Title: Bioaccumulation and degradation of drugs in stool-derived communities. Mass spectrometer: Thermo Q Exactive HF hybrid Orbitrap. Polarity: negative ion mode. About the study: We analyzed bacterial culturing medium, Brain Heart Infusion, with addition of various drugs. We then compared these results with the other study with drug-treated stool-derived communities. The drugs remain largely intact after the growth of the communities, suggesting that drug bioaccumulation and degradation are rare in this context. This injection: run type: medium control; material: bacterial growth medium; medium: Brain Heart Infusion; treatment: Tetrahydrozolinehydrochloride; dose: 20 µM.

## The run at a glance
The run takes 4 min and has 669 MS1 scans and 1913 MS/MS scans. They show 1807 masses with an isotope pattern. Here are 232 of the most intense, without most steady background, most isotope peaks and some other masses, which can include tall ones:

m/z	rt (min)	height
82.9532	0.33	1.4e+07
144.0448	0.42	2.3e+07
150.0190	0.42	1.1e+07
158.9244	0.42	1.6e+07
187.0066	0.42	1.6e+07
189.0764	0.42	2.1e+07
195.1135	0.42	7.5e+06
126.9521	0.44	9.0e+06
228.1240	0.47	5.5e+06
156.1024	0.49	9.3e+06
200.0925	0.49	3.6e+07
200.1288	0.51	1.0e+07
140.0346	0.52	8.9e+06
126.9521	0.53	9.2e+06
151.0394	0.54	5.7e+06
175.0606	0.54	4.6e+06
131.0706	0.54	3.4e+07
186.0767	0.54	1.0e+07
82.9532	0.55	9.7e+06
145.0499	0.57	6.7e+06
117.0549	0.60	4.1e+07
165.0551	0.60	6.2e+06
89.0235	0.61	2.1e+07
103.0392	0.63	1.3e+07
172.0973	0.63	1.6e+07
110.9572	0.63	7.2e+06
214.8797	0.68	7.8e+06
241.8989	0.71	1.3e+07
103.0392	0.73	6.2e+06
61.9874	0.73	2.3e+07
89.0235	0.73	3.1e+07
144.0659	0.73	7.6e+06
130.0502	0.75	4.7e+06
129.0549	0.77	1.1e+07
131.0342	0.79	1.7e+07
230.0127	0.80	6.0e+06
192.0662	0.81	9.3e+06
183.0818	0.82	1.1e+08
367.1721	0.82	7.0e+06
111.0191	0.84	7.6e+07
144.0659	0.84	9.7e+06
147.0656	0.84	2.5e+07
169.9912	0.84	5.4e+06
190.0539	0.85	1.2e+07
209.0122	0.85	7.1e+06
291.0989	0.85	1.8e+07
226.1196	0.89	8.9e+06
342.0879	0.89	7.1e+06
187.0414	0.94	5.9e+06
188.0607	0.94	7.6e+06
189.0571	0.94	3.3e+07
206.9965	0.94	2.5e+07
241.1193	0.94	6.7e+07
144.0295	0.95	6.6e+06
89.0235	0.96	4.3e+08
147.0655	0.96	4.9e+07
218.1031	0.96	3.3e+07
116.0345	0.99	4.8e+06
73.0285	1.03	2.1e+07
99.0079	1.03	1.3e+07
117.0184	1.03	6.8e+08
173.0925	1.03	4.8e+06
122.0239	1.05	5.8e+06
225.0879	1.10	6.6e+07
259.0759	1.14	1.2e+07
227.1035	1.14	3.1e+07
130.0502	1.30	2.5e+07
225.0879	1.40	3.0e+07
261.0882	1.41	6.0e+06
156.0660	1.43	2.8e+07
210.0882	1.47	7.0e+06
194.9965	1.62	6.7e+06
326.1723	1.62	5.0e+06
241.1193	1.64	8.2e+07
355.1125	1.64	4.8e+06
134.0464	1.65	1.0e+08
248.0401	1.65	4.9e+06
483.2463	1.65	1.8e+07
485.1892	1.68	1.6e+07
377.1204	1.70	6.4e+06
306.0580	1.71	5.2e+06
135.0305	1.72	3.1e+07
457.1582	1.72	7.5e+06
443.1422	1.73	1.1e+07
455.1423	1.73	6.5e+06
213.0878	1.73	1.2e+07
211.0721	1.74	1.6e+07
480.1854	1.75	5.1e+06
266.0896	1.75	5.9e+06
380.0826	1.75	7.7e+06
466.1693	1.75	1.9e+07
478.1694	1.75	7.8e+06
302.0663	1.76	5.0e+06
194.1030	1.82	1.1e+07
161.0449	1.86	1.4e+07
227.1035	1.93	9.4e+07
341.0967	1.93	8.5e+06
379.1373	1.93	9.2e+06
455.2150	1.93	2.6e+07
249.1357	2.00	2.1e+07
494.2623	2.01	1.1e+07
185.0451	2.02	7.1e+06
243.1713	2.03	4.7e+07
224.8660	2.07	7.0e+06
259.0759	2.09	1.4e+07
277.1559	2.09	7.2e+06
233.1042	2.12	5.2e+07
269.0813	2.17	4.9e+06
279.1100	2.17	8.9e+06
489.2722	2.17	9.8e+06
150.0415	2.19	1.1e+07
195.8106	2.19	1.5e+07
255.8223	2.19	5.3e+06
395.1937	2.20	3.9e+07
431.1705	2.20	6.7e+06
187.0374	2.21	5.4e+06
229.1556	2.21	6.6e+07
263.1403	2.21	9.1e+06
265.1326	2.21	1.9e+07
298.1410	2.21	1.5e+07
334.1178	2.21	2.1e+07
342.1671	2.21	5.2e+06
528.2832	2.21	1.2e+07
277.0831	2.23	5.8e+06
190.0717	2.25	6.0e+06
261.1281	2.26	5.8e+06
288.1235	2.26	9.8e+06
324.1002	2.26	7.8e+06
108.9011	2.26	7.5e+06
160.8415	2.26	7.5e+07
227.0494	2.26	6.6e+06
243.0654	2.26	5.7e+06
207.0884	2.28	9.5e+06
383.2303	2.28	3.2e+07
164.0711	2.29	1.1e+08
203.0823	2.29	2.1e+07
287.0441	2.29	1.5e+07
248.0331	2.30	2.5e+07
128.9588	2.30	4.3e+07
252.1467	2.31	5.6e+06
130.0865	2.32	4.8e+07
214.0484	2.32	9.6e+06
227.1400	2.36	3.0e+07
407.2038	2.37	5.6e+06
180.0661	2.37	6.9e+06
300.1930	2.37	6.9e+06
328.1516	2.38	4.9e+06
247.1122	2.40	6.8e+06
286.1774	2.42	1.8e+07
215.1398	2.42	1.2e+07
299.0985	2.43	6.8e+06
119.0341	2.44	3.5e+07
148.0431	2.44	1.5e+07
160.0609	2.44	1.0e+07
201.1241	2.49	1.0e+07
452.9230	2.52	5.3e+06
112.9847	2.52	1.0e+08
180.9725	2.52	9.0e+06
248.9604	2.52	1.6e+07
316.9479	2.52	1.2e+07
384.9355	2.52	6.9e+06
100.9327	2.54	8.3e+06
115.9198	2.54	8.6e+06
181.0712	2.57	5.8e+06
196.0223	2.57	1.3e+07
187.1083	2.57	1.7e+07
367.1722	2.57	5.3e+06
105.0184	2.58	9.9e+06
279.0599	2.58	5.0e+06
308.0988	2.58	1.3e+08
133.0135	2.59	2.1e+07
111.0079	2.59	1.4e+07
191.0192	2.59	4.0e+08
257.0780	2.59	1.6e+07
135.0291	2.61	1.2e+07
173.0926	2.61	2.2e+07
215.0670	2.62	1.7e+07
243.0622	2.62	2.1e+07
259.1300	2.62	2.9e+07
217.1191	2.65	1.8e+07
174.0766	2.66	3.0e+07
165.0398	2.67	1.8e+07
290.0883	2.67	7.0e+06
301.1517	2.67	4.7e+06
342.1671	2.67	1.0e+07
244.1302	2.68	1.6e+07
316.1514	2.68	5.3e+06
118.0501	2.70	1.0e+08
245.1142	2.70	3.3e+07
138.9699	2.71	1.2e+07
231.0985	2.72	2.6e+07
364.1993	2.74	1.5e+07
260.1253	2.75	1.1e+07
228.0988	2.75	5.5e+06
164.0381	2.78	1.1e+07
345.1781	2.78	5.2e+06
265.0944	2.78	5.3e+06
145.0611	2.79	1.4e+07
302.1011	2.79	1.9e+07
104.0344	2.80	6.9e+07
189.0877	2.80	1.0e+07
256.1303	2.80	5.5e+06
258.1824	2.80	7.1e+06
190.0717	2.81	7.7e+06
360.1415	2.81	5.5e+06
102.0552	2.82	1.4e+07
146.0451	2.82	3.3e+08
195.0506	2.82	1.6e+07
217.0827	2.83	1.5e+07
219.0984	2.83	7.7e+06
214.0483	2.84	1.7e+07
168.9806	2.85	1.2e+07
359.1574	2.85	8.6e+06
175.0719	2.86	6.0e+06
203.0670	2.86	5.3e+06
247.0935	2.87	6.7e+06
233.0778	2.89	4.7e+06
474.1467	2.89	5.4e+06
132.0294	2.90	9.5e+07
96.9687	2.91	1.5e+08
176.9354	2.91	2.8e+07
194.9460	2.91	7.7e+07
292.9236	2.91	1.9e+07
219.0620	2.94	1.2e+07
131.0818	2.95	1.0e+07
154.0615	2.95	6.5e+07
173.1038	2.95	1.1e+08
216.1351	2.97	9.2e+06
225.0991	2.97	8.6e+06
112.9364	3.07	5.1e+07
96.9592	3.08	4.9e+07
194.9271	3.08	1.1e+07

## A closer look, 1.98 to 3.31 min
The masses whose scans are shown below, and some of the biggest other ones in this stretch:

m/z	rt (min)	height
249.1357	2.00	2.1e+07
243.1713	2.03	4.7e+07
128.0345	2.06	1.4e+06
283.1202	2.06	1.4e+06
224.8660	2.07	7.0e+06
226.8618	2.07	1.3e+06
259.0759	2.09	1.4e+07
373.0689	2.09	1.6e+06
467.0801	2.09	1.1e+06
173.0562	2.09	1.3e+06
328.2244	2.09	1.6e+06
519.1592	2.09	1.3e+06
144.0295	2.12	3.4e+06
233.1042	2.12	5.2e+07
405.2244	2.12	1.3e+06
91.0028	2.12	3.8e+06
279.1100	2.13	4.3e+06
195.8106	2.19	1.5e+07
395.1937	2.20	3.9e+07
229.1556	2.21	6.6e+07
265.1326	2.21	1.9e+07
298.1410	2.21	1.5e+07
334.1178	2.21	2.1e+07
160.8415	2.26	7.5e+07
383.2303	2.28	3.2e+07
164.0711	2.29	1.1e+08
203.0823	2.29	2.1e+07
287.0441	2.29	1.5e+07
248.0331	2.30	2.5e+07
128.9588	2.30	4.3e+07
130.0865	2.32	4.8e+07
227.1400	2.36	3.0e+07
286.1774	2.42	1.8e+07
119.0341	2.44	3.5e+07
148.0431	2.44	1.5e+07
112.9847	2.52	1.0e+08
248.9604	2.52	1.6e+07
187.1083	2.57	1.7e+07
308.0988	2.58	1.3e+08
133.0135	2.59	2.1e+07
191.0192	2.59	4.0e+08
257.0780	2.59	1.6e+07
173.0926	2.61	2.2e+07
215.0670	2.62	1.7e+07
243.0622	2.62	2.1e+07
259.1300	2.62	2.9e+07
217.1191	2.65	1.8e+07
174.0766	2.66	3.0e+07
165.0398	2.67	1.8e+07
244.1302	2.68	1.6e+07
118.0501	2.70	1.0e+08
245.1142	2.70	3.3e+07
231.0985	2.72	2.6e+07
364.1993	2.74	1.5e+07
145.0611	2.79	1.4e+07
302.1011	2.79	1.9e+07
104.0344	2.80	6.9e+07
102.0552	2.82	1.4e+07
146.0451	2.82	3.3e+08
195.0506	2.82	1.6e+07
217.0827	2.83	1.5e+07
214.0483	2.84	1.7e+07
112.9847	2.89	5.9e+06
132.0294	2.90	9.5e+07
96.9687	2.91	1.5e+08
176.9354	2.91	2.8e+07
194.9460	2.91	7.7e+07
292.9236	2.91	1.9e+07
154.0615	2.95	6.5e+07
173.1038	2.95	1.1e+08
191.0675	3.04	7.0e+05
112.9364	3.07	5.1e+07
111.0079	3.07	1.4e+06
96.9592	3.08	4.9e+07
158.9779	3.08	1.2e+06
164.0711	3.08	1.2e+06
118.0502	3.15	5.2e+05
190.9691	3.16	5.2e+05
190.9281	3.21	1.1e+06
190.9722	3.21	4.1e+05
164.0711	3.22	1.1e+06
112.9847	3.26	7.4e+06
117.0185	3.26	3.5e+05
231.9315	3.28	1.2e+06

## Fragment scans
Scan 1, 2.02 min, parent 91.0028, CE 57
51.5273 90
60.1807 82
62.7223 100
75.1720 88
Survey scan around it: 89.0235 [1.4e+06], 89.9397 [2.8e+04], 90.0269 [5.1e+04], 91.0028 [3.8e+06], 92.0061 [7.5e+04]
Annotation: Likely inorganic or metal-containing ion. This scan alone may not settle the call.

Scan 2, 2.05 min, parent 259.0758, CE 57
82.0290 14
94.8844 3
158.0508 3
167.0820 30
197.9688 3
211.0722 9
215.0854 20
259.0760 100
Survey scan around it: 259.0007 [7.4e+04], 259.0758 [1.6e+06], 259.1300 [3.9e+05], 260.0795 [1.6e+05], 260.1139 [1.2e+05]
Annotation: Likely PyroGlu-Met, CSCCC(NC(=O)C1CCC(=O)N1)C(=O)O or a close isomer (C10H16N2O4S, [M-H]-). Likely class: Carboxylic acids and derivatives.

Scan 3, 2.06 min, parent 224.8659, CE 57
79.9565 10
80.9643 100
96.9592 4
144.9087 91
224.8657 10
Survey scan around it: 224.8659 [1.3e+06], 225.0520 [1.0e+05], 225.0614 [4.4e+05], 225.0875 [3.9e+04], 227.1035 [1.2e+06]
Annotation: Likely inorganic or metal-containing ion.

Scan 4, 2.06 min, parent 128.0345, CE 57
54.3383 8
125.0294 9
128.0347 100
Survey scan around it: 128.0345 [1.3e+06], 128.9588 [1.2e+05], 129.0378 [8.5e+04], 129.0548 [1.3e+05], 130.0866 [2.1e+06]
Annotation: Tentative composition C5H6NO3-. This scan alone may not settle the call.

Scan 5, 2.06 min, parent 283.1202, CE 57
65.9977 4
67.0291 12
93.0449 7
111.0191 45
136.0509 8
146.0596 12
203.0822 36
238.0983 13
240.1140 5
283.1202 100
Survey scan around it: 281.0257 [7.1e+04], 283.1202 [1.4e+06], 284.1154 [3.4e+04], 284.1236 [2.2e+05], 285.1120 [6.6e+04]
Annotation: Likely CYCLO(-HIS-PHE), O=C1NC(Cc2cnc[nH]2)C(=O)NC1Cc1ccccc1 or a close isomer (C15H16N4O2, [M-H]-). Likely class: Carboxylic acids and derivatives.

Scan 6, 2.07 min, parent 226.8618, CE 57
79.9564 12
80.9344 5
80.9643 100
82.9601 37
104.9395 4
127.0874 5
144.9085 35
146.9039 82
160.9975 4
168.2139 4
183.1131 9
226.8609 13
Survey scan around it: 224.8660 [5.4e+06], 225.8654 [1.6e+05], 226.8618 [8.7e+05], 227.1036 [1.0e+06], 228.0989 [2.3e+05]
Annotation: Likely inorganic or metal-containing ion. The spectrum may be mixed.

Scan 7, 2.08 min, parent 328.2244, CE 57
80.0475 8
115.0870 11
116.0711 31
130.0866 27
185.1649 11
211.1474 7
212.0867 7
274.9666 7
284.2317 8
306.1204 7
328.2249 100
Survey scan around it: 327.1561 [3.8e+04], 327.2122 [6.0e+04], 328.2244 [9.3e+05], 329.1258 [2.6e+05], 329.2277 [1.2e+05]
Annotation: Likely formula C16H31N3O4 ([M-H]-, ion C16H30N3O4-).
Structure candidates for C16H31N3O4 [M-H]-, most likely first:
- Val-Ile-Val, CCC(C)C(NC(=O)C(N)C(C)C)C(=O)NC(C(=O)O)C(C)C: 4%
- Val-Val-Ile, CCC(C)C(NC(=O)C(NC(=O)C(N)C(C)C)C(C)C)C(=O)O: 3%
- Val-Leu-Val, CC(C)CC(NC(=O)C(N)C(C)C)C(=O)NC(C(=O)O)C(C)C: 3%
- none of these: 90%

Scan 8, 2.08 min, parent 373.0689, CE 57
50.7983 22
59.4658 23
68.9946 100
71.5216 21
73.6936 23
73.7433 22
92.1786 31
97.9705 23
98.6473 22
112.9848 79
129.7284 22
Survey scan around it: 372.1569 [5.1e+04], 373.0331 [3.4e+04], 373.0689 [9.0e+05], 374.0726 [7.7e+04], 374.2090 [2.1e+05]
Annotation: Comes out with scan 2, and the two masses fit one molecule, C10H16N2O4S, as [M-H]- there and [M+CF3COO]- here. Tentatively PyroGlu-Met, CSCCC(NC(=O)C1CCC(=O)N1)C(=O)O or a related isomer (C10H16N2O4S, [M+CF3COO]-). Likely class: Carboxylic acids and derivatives. Another ion of the same compound would help confirm this.

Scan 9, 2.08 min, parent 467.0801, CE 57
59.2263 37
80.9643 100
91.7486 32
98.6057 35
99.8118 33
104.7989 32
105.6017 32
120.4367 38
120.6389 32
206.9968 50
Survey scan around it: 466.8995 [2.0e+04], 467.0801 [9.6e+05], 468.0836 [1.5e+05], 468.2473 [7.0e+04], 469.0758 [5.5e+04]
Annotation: Likely inorganic or metal-containing ion. This scan alone may not settle the call.

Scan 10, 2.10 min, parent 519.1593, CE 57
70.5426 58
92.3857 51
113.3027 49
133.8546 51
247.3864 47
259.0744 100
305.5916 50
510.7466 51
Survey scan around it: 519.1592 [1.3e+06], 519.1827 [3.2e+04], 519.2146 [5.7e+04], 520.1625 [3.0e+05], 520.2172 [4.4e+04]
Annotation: Elutes with scan 2, and together they fit one molecule, C10H16N2O4S, as [M-H]- there and [2M-H]- here. That would make the ion C20H31N4O8S2-.

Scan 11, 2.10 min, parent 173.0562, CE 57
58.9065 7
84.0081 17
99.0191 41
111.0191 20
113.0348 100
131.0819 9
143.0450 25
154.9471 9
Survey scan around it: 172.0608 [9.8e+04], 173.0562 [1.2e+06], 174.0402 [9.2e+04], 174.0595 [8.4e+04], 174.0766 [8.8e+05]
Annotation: Ion formula C6H9N2O4-; adduct and structure open.

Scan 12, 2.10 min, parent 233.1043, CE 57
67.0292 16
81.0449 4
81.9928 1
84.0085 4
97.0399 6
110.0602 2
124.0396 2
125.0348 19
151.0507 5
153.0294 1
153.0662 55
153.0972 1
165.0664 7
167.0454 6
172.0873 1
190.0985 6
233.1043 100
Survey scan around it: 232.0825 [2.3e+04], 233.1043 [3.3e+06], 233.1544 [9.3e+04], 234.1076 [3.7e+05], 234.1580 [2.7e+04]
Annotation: Level 3: C11H14N4O2 | [M-H]- | Cyclo(his-pro) or isomer | C1(Cc2cnc[nH]2)NC(=O)C2CCCN2C1=O

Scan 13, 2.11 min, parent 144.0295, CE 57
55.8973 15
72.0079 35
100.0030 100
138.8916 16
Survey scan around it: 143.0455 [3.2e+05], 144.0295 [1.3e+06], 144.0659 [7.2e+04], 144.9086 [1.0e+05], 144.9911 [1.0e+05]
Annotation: Likely formula C5H7NO4 ([M-H]-, ion C5H6NO4-).
Structure candidates for C5H7NO4 [M-H]-, most likely first:
- 4,6-dihydroxypiperidine-2,3-dione, O=C1NC(O)CC(O)C1=O: 9%
- (2-ethenoxy-2-oxoethyl)carbamic acid, C=COC(=O)CNC(=O)O: 6%
- (ethenoxycarbonylamino) acetate, C=COC(=O)NOC(C)=O: 3%
- none of these: 82%

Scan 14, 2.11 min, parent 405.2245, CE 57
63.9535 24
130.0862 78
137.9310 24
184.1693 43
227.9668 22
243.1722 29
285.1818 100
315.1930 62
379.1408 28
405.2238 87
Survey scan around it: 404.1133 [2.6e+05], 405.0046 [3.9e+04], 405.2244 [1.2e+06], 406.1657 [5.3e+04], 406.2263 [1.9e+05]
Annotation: Likely formula C18H34N2O8 ([M-H]-, ion C18H33N2O8-).

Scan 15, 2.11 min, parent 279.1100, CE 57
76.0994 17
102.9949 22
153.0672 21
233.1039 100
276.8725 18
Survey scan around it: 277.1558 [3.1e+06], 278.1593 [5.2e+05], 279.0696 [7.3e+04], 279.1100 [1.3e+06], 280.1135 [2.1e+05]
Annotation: Comes out with scan 12, and together they fit one molecule, C11H14N4O2, as [M-H]- there and [M+HCOO]- here. So this ion is probably C12H15N4O4-.

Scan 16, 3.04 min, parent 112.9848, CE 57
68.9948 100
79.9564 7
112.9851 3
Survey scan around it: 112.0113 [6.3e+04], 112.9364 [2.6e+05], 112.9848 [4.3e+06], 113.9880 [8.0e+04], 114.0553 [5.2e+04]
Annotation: Likely Trifluoroacetic acid, O=C(O)C(F)(F)F (C2HF3O2, [M-H]-). Likely class: Carboxylic acids and derivatives.
Structure candidates for C2HF3O2 [M-H]-, most likely first:
- Trifluoroacetic acid, O=C(O)C(F)(F)F: 81%
- none of these: 19%

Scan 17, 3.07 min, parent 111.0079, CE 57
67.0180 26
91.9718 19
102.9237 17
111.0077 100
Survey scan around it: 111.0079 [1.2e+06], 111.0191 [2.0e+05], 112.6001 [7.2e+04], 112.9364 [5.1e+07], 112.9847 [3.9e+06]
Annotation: Likely formula C5H4O3 ([M-H]-, ion C5H3O3-).

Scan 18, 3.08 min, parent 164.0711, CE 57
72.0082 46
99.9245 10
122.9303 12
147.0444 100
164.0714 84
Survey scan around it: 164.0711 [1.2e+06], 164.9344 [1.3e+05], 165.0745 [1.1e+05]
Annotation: Tentatively Phenylalanine, NC(Cc1ccccc1)C(=O)O or a related isomer (C9H11NO2, [M-H]-).
Structure candidates for C9H11NO2 [M-H]-, most likely first:
- Phenylalanine, NC(Cc1ccccc1)C(=O)O: 41%
- none of these: 59%

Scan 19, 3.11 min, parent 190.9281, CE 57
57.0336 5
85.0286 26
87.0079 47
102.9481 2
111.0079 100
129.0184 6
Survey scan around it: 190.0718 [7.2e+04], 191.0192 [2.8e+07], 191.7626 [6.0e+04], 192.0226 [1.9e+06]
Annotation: Likely inorganic or metal-containing ion. This scan alone may not settle the call. The spectrum may be mixed.

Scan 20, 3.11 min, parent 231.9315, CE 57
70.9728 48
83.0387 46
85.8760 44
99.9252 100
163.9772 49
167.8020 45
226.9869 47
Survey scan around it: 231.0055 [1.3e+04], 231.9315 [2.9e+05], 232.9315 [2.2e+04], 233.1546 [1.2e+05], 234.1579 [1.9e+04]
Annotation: Likely inorganic or metal-containing ion.

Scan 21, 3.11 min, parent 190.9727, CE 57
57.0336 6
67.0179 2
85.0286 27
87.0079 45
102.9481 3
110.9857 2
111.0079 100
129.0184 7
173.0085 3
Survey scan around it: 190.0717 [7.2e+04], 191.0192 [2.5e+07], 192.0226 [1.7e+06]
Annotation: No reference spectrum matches. Ranked ion formulas (unconfirmed): C5H4O6P-, score 0.13. The spectrum may be mixed.

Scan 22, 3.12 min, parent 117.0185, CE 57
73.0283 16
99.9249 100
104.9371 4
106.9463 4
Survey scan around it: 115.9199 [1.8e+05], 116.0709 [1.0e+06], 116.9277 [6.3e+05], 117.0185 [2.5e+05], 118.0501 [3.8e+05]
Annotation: Tentative composition C4H5O4-. The spectrum may be mixed.

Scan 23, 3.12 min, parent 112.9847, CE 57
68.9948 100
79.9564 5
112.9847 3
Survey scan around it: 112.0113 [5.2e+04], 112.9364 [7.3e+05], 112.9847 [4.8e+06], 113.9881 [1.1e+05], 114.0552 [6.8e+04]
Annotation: Likely Trifluoroacetic acid, O=C(O)C(F)(F)F (C2HF3O2, [M-H]-). Likely class: Carboxylic acids and derivatives.
Structure candidates for C2HF3O2 [M-H]-, most likely first:
- Trifluoroacetic acid, O=C(O)C(F)(F)F: 81%
- none of these: 19%

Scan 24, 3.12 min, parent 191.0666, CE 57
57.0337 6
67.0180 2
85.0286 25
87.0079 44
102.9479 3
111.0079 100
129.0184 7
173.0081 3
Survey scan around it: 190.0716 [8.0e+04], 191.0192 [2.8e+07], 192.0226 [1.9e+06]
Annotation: Tentative composition C6H11N2O5-. The spectrum may be mixed.

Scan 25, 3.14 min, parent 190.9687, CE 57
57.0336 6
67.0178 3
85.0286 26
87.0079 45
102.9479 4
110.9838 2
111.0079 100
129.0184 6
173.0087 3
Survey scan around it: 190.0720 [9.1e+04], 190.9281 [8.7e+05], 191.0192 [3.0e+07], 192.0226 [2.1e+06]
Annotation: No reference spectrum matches. No formula scored well. The spectrum may be mixed.

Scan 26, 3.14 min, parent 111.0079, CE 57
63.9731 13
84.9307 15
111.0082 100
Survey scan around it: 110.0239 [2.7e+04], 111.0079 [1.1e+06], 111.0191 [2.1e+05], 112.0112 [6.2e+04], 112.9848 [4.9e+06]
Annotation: Ion formula C5H3O3-; adduct and structure open. This scan alone may not settle the call.

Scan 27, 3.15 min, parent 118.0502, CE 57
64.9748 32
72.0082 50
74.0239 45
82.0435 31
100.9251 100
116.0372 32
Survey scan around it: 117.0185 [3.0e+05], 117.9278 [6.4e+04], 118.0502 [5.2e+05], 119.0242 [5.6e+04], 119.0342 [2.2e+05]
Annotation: Ion formula C4H8NO3-; adduct and structure open.

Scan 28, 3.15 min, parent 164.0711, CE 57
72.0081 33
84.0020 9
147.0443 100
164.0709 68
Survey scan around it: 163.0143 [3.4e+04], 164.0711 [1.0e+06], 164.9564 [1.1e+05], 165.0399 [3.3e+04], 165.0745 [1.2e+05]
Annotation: Likely Phenylalanine, NC(Cc1ccccc1)C(=O)O (C9H11NO2, [M-H]-). Likely class: Carboxylic acids and derivatives.
Structure candidates for C9H11NO2 [M-H]-, most likely first:
- Phenylalanine, NC(Cc1ccccc1)C(=O)O: 86%
- none of these: 14%

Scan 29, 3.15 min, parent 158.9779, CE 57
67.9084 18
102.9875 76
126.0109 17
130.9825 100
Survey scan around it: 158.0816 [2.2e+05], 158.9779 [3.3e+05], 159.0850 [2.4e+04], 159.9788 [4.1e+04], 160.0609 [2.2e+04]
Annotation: Probably not a sample metabolite as such: magnesium adduct ion, MgC3H3O6-. This scan alone may not settle the call.

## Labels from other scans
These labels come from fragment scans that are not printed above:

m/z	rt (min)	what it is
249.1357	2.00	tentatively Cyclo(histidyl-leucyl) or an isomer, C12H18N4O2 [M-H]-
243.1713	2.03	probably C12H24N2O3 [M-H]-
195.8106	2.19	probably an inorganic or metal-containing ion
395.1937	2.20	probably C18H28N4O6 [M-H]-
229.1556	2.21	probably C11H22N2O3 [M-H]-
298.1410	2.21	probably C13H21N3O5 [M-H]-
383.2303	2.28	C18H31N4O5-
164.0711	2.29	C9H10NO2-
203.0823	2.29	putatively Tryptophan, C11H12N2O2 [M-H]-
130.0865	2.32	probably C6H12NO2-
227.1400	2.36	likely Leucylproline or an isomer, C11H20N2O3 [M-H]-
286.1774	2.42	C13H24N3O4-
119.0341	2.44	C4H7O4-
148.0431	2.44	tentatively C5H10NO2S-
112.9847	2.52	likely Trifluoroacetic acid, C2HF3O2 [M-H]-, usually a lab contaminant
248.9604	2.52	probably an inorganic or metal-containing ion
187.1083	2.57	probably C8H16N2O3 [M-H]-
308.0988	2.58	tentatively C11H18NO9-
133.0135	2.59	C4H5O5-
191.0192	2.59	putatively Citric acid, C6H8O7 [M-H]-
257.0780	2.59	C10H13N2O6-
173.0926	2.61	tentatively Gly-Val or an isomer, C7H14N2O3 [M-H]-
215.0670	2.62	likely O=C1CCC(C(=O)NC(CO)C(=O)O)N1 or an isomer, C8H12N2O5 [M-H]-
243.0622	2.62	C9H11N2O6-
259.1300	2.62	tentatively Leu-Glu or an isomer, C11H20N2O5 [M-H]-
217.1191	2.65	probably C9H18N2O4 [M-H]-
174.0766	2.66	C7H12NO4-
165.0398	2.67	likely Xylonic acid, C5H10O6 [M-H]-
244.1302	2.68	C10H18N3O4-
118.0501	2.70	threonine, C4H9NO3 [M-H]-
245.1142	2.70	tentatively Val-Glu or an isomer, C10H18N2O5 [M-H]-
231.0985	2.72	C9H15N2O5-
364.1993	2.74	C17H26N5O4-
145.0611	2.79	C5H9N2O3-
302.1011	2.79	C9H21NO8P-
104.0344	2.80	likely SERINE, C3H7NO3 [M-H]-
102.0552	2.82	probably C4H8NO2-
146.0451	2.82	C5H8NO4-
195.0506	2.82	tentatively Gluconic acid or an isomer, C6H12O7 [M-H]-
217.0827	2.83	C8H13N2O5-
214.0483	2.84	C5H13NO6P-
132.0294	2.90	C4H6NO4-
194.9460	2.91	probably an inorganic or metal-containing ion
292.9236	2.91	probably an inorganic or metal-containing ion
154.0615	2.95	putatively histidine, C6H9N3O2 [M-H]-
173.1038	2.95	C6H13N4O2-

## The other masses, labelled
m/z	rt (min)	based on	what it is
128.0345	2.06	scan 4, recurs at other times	tentatively C5H6NO3- (perhaps background, or a peak's tail)
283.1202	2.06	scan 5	likely CYCLO(-HIS-PHE) or an isomer, C15H16N4O2 [M-H]-
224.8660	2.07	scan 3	probably an inorganic or metal-containing ion
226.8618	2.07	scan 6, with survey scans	probably an isotope peak of 224.8660
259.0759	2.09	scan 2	likely PyroGlu-Met or an isomer, C10H16N2O4S [M-H]-
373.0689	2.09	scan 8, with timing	probably [M+CF3COO]- of the molecule that gives 259.0759 (likely PyroGlu-Met or an isomer)
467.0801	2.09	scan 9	probably an inorganic or metal-containing ion
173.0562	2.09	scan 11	C6H9N2O4-
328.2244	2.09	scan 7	probably C16H31N3O4 [M-H]-
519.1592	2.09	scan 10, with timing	probably [2M-H]- of the molecule that gives 259.0759 (likely PyroGlu-Met or an isomer)
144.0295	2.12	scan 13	probably C5H7NO4 [M-H]-
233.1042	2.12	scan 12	tentatively Cyclo(his-pro) or an isomer, C11H14N4O2 [M-H]-
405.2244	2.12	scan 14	probably C18H34N2O8 [M-H]-
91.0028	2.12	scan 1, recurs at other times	probably an inorganic or metal-containing ion (perhaps background, or a peak's tail)
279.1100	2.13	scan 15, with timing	probably [M+HCOO]- of the molecule that gives 233.1042 (tentatively Cyclo(his-pro) or an isomer)
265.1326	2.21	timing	probably [M+Cl]- of the molecule that gives 229.1556 (C11H22N2O3)
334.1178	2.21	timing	probably [M+Cl]- of the molecule that gives 298.1410 (C13H21N3O5)
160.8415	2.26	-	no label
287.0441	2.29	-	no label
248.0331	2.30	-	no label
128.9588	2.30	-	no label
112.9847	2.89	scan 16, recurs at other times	likely Trifluoroacetic acid, C2HF3O2 [M-H]-, usually a lab contaminant (perhaps background, or a peak's tail)
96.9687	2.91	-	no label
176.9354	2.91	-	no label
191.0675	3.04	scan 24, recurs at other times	tentatively C6H11N2O5- (the spectrum may be mixed) (perhaps background, or a peak's tail)
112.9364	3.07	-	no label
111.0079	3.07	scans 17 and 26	probably C5H4O3 [M-H]-
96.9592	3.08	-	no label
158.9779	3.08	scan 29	probably a magnesium adduct ion
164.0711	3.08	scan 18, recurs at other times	tentatively Phenylalanine or an isomer, C9H11NO2 [M-H]- (perhaps background, or a peak's tail)
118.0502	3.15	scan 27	probably C4H8NO3-
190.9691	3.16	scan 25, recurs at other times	no label (perhaps background, or a peak's tail)
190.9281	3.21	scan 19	probably an inorganic or metal-containing ion
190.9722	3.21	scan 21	no label
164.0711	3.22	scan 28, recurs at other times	likely Phenylalanine, C9H11NO2 [M-H]- (perhaps background, or a peak's tail)
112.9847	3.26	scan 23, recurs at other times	likely Trifluoroacetic acid, C2HF3O2 [M-H]-, usually a lab contaminant (perhaps background, or a peak's tail)
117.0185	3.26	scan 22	tentatively C4H5O4- (the spectrum may be mixed)
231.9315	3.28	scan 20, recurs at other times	probably an inorganic or metal-containing ion (perhaps background, or a peak's tail)

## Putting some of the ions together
- At 2.09 min, 3 masses probably come from one molecule, likely PyroGlu-Met or an isomer (C10H16N2O4S): 259.0759 [M-H]-, 373.0689 [M+CF3COO]- and 519.1592 [2M-H]-.
- At 2.12 min, 2 masses probably come from one molecule, tentatively Cyclo(his-pro) or an isomer (C11H14N4O2): 233.1042 [M-H]- and 279.1100 [M+HCOO]-.
- At 2.21 min, 2 masses probably come from one molecule, C11H22N2O3: 229.1556 [M-H]- and 265.1326 [M+Cl]-.
- At 2.21 min, 2 masses probably come from one molecule, C13H21N3O5: 298.1410 [M-H]- and 334.1178 [M+Cl]-.